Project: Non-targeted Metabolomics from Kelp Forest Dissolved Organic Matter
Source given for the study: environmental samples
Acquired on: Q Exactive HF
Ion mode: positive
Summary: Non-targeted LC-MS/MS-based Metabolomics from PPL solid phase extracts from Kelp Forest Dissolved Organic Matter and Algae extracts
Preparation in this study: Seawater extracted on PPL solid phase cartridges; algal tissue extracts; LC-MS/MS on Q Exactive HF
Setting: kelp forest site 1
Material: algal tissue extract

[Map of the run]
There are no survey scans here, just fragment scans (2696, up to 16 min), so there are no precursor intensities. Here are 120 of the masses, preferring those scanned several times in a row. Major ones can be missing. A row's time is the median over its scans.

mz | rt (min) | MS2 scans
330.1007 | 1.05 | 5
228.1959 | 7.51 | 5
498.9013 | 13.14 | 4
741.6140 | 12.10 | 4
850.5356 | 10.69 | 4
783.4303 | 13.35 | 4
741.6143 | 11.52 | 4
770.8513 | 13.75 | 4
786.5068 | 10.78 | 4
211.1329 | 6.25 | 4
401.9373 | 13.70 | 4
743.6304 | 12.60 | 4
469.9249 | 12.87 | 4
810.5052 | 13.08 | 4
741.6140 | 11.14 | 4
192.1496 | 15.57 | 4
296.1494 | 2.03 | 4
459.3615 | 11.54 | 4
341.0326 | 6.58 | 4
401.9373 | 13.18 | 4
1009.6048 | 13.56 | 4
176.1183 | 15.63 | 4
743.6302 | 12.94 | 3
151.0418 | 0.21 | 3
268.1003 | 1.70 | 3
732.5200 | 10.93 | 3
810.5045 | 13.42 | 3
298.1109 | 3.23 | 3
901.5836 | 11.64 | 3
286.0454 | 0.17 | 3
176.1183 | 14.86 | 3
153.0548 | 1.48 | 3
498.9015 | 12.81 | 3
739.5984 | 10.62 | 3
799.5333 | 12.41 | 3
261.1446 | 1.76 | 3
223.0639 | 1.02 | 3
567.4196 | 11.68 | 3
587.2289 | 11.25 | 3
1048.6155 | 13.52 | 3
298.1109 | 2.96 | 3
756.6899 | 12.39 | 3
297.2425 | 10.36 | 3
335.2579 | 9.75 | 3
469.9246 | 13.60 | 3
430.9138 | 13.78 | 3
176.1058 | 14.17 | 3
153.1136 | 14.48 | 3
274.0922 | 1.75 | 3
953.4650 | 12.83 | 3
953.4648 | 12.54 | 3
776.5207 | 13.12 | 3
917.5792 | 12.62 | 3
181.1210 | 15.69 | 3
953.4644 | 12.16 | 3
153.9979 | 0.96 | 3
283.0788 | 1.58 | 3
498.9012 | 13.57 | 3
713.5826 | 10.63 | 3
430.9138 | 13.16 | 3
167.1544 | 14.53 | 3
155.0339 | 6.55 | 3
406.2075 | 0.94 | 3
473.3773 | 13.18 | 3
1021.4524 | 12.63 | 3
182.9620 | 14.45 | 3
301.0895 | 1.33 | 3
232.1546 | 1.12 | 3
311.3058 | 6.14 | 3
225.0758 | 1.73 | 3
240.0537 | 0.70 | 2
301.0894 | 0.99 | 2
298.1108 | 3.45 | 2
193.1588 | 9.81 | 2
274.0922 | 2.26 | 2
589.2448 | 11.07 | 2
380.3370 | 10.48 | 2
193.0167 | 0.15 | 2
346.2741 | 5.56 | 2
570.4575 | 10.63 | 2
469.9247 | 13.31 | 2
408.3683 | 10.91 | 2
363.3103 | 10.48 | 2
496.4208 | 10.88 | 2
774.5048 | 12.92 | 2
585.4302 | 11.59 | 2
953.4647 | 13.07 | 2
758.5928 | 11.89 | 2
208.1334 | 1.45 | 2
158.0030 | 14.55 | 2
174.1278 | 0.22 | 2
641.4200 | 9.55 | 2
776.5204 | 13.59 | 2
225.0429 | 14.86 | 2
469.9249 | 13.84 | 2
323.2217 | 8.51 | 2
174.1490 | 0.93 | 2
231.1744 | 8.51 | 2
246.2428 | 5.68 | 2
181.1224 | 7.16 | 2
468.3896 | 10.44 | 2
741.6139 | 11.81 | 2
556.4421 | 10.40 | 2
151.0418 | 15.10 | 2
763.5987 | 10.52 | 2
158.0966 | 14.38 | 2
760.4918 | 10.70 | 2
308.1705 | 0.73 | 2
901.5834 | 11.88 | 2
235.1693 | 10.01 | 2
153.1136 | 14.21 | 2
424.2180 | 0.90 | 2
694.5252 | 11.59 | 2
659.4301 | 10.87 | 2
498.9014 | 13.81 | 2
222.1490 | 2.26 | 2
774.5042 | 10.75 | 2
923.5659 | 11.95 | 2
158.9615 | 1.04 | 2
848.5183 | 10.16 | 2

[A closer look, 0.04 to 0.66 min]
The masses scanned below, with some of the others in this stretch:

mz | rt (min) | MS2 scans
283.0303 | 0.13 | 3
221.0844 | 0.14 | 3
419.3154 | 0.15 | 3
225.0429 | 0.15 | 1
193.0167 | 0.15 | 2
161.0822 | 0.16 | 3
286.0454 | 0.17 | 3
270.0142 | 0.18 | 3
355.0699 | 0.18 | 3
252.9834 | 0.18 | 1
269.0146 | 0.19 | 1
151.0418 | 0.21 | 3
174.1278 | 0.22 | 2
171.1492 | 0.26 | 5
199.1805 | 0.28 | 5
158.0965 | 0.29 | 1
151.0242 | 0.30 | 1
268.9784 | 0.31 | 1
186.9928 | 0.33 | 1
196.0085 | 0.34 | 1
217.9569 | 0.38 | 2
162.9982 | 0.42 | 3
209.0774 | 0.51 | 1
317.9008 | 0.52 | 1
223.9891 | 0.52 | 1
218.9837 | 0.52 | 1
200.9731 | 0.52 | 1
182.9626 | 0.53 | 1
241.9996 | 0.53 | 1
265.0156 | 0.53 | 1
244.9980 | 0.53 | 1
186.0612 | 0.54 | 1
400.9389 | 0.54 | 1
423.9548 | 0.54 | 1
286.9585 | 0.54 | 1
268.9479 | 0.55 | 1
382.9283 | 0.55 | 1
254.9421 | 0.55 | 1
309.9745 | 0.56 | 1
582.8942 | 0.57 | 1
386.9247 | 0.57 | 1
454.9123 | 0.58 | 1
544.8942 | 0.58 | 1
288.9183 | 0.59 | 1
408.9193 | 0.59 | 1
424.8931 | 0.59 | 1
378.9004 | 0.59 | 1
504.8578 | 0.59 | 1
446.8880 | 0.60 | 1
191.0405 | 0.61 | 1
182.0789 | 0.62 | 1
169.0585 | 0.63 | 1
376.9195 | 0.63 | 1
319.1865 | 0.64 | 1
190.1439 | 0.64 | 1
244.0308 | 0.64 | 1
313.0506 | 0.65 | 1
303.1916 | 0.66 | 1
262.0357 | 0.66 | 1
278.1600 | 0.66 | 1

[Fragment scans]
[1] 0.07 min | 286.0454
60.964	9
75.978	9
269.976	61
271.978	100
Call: Reads as inorganic or metal-containing ion. This scan alone may not settle the call.

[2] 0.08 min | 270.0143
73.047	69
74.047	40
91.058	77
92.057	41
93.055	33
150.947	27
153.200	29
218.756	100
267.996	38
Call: Reads as siloxane background ion. This scan alone may not settle the call.

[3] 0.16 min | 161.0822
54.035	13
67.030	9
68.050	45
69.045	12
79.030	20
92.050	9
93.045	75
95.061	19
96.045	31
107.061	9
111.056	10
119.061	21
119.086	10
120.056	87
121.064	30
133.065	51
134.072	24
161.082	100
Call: Composition C8H9N4+; not identified further.
Assigned peaks: m/z 54.035 C3H4N+ | m/z 67.030 C3H3N2+ (loss of C5H6N2) | m/z 68.050 C4H6N+ (loss of C4H3N3) | m/z 69.045 C3H5N2+ (loss of C5H4N2) | m/z 79.030 C4H3N2+ (loss of C4H6N2) | m/z 92.050 C6H6N+ (loss of C2H3N3) | m/z 93.045 C5H5N2+ (loss of C3H4N2) | m/z 95.061 C5H7N2+ (loss of C3H2N2) | m/z 107.061 C6H7N2+ (loss of C2H2N2) | m/z 119.061 C7H7N2+ (loss of CH2N2) | m/z 120.056 C6H6N3+ (loss of C2H3N) | m/z 121.064 C6H7N3+• | m/z 134.072 C7H8N3+ (loss of HCN) | m/z 161.082 C8H9N4+ (precursor)

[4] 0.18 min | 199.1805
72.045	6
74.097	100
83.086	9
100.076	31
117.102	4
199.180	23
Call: Ion C11H23N2O+, likely [M+H]+ of C11H22N2O; structure open. Likely class: Organic carbonic acids and derivatives.
Assigned peaks: m/z 72.045 C3H6NO+ | m/z 74.097 C4H12N+ | m/z 83.086 C6H11+ | m/z 100.076 C5H10NO+ (loss of C6H13N) | m/z 117.102 C5H13N2O+ (loss of C6H10) | m/z 199.180 C11H23N2O+ (precursor)
Candidates for C11H22N2O [M+H]+, with the chance of each: 3-cyclohexyl-1,1-diethylurea, CCN(CC)C(=O)NC1CCCCC1: 0.20 | something else: 0.80

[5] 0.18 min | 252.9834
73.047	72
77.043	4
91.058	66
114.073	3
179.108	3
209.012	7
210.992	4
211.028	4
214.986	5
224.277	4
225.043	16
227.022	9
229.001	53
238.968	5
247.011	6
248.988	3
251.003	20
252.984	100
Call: Reads as metal adduct ion.

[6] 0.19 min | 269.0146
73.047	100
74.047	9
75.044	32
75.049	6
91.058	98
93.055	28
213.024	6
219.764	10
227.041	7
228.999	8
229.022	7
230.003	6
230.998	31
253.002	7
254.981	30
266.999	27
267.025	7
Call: Unassigned.

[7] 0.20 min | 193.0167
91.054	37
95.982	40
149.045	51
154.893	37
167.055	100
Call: Reads as siloxane background ion. This scan alone may not settle the call.

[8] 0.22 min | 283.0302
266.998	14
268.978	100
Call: Reads as inorganic or metal-containing ion.

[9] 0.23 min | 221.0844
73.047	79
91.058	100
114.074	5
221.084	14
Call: Reads as metal adduct ion.

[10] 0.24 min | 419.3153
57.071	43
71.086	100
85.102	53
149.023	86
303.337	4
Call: Ion C26H43O4+, likely [M+H]+ of C26H42O4; structure open. Likely class: Benzene and substituted derivatives.
Assigned peaks: m/z 57.071 C4H9+ | m/z 71.086 C5H11+ | m/z 85.102 C6H13+ | m/z 149.023 C8H5O3+

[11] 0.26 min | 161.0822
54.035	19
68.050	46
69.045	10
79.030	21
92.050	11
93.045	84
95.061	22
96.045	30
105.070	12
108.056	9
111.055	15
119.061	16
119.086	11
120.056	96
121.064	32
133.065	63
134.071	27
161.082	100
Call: Composition C8H9N4+; not identified further.
Assigned peaks: m/z 54.035 C3H4N+ | m/z 68.050 C4H6N+ (loss of C4H3N3) | m/z 69.045 C3H5N2+ (loss of C5H4N2) | m/z 79.030 C4H3N2+ (loss of C4H6N2) | m/z 92.050 C6H6N+ (loss of C2H3N3) | m/z 93.045 C5H5N2+ (loss of C3H4N2) | m/z 95.061 C5H7N2+ (loss of C3H2N2) | m/z 108.056 C5H6N3+ (loss of C3H3N) | m/z 119.061 C7H7N2+ (loss of CH2N2) | m/z 120.056 C6H6N3+ (loss of C2H3N) | m/z 121.064 C6H7N3+• | m/z 161.082 C8H9N4+ (precursor)

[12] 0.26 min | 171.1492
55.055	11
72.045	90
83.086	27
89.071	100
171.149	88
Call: Ion C9H19N2O+, likely [M+H]+ of C9H18N2O; structure open.
Assigned peaks: m/z 55.055 C4H7+ | m/z 72.045 C3H6NO+ (loss of C6H13N) | m/z 83.086 C6H11+ (loss of C3H8N2O) | m/z 89.071 C3H9N2O+ (loss of C6H10) | m/z 171.149 C9H19N2O+ (precursor)
Candidates for C9H18N2O [M+H]+, with the chance of each: 3-Cyclohexyl-1,1-dimethylurea, CN(C)C(=O)NC1CCCCC1: 0.14 | something else: 0.86

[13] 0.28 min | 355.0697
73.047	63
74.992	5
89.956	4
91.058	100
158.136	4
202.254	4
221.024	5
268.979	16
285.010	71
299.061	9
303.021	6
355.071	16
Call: Reads as siloxane background ion.

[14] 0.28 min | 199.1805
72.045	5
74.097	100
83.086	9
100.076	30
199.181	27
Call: Ion C11H23N2O+, likely [M+H]+ of C11H22N2O; structure open. Likely class: Organic carbonic acids and derivatives.
Assigned peaks: m/z 72.045 C3H6NO+ | m/z 74.097 C4H12N+ | m/z 83.086 C6H11+ | m/z 100.076 C5H10NO+ (loss of C6H13N) | m/z 199.181 C11H23N2O+ (precursor)
Candidates for C11H22N2O [M+H]+, with the chance of each: 3-cyclohexyl-1,1-diethylurea, CCN(CC)C(=O)NC1CCCCC1: 0.20 | something else: 0.80

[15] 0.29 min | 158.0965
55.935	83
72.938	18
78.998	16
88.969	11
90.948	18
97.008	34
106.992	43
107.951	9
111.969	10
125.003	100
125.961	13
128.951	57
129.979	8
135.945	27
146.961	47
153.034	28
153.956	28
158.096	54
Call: Best ion formula, uncertain: C11H12N+. May be an in-source fragment. Some main peaks are unassigned, so the spectrum may be mixed.

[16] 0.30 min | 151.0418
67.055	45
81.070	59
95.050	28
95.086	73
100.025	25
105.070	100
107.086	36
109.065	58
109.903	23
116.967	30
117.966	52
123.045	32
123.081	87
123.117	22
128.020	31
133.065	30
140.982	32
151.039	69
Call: No confident match or formula.

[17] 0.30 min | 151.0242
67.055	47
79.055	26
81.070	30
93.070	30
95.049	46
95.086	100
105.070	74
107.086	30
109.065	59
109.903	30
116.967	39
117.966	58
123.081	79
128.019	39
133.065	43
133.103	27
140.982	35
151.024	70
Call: Not annotated.

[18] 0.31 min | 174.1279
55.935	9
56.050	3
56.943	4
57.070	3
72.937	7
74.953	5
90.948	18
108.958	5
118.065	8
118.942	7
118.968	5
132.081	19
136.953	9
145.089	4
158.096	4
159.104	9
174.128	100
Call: Ion C12H16N+, likely [M+H]+ of C12H15N; structure open.

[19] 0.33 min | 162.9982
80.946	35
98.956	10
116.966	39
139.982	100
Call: Reads as inorganic or metal-containing ion.

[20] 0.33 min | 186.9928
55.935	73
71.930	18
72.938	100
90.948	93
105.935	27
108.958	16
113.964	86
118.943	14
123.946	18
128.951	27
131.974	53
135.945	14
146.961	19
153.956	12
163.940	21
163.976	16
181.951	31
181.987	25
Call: Reads as inorganic or metal-containing ion.

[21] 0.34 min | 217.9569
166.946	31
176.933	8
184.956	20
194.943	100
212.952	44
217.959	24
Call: Reads as inorganic or metal-containing ion.

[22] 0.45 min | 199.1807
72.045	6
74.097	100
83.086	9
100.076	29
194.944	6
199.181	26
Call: Ion C11H23N2O+, likely [M+H]+ of C11H22N2O; structure open. Likely class: Organic carbonic acids and derivatives.
Assigned peaks: m/z 72.045 C3H6NO+ | m/z 74.097 C4H12N+ | m/z 83.086 C6H11+ | m/z 100.076 C5H10NO+ (loss of C6H13N) | m/z 199.181 C11H23N2O+ (precursor)
Candidates for C11H22N2O [M+H]+, with the chance of each: 3-cyclohexyl-1,1-diethylurea, CCN(CC)C(=O)NC1CCCCC1: 0.20 | something else: 0.80

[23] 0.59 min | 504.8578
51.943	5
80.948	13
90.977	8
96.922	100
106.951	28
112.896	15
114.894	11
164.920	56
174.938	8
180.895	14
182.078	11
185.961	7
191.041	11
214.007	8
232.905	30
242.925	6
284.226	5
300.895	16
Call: Reads as inorganic or metal-containing ion.

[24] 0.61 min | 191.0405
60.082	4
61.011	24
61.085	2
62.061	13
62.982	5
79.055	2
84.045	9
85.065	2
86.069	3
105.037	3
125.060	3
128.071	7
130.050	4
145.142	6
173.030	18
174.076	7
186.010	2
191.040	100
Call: Precursor loses H2O to 173.030. Low-mass fragments fit 130.050 C5H8NO3+.

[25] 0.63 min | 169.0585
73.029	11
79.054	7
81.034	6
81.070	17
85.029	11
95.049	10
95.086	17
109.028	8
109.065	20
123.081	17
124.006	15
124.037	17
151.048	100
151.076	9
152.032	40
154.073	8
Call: Tentatively Glutamine, NC(=O)CCC(N)C(=O)O (C5H10N2O3, [M+Na]+). This spectrum alone may not be enough to confirm it.
Assigned peaks: m/z 73.029 C3H5O2+ (loss of C2H5N2NaO) | m/z 81.034 C5H5O+ | m/z 85.029 C4H5O2+ (loss of CH5N2NaO) | m/z 124.037 C4H7NNaO2+ (loss of CH3NO) | m/z 151.048 C5H8N2NaO2+ (loss of H2O) | m/z 152.032 C5H7NNaO3+ (loss of NH3)
Candidates for C5H10N2O3 [M+Na]+, with the chance of each: Glutamine, NC(=O)CCC(N)C(=O)O: 0.61 | something else: 0.39

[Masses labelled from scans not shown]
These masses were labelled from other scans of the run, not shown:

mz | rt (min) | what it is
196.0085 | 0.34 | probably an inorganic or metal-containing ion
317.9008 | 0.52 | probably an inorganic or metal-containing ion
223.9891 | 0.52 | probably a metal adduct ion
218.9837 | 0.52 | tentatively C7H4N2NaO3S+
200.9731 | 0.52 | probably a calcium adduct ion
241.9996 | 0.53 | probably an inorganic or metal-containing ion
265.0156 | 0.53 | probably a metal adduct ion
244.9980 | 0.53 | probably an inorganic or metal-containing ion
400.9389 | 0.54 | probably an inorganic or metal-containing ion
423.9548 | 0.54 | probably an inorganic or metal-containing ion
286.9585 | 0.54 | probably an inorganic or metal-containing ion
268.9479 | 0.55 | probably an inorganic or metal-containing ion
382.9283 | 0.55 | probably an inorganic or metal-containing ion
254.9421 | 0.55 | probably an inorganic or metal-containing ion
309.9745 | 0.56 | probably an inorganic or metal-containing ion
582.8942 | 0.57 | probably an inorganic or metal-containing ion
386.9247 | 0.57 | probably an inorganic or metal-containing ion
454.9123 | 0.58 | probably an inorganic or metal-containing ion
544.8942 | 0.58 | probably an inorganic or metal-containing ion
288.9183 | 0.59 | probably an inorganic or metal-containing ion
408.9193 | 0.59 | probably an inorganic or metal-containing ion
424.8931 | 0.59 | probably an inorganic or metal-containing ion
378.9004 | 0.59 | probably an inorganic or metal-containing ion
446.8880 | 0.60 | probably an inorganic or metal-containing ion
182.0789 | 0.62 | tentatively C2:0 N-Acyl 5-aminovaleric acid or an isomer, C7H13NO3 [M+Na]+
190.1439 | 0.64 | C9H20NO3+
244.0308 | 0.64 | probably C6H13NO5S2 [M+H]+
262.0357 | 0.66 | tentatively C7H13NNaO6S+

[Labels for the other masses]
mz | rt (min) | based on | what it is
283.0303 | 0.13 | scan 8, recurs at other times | probably an inorganic or metal-containing ion (perhaps background, or a peak's tail)
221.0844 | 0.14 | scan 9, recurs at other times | probably a metal adduct ion (perhaps background, or a peak's tail)
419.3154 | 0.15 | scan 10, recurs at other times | probably C26H42O4 [M+H]+ (perhaps background, or a peak's tail)
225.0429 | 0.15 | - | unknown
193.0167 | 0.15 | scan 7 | probably a siloxane background ion
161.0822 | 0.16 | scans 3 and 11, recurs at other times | C8H9N4+ (perhaps background, or a peak's tail)
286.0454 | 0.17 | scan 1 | probably an inorganic or metal-containing ion
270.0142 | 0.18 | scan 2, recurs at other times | probably a siloxane background ion (perhaps background, or a peak's tail)
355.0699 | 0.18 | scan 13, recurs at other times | probably a siloxane background ion (perhaps background, or a peak's tail)
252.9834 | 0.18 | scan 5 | probably a metal adduct ion
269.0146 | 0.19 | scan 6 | unknown
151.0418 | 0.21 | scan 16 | unknown
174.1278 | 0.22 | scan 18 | probably C12H15N [M+H]+
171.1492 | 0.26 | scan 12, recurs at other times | probably C9H18N2O [M+H]+ (perhaps background, or a peak's tail)
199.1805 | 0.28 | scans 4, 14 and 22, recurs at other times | probably C11H22N2O [M+H]+ (perhaps background, or a peak's tail)
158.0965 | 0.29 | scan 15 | tentatively C11H12N+ (the spectrum may be mixed)
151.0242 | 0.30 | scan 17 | unknown
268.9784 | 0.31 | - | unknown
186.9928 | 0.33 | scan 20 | probably an inorganic or metal-containing ion
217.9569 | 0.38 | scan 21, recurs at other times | probably an inorganic or metal-containing ion (perhaps background, or a peak's tail)
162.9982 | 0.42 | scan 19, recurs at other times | probably an inorganic or metal-containing ion (perhaps background, or a peak's tail)
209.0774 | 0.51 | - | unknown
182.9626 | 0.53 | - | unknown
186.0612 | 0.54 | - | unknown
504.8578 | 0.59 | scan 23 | probably an inorganic or metal-containing ion
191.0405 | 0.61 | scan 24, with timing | probably [M+2Na-H]+ of the molecule that gives 169.0585 (tentatively Glutamine)
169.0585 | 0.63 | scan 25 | tentatively Glutamine, C5H10N2O3 [M+Na]+
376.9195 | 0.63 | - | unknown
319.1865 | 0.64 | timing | probably [2M+H]+ of the molecule that gives 182.0789 (tentatively C2:0 N-Acyl 5-aminovaleric acid or an isomer)
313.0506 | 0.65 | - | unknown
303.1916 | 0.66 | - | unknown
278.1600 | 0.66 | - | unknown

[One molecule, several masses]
- At 0.62 min, 2 masses probably come from one molecule, tentatively C2:0 N-Acyl 5-aminovaleric acid or an isomer (C7H13NO3): 182.0789 [M+Na]+ and 319.1865 [2M+H]+.
- At 0.63 min, 2 masses probably come from one molecule, tentatively Glutamine (C5H10N2O3): 169.0585 [M+Na]+ and 191.0405 [M+2Na-H]+.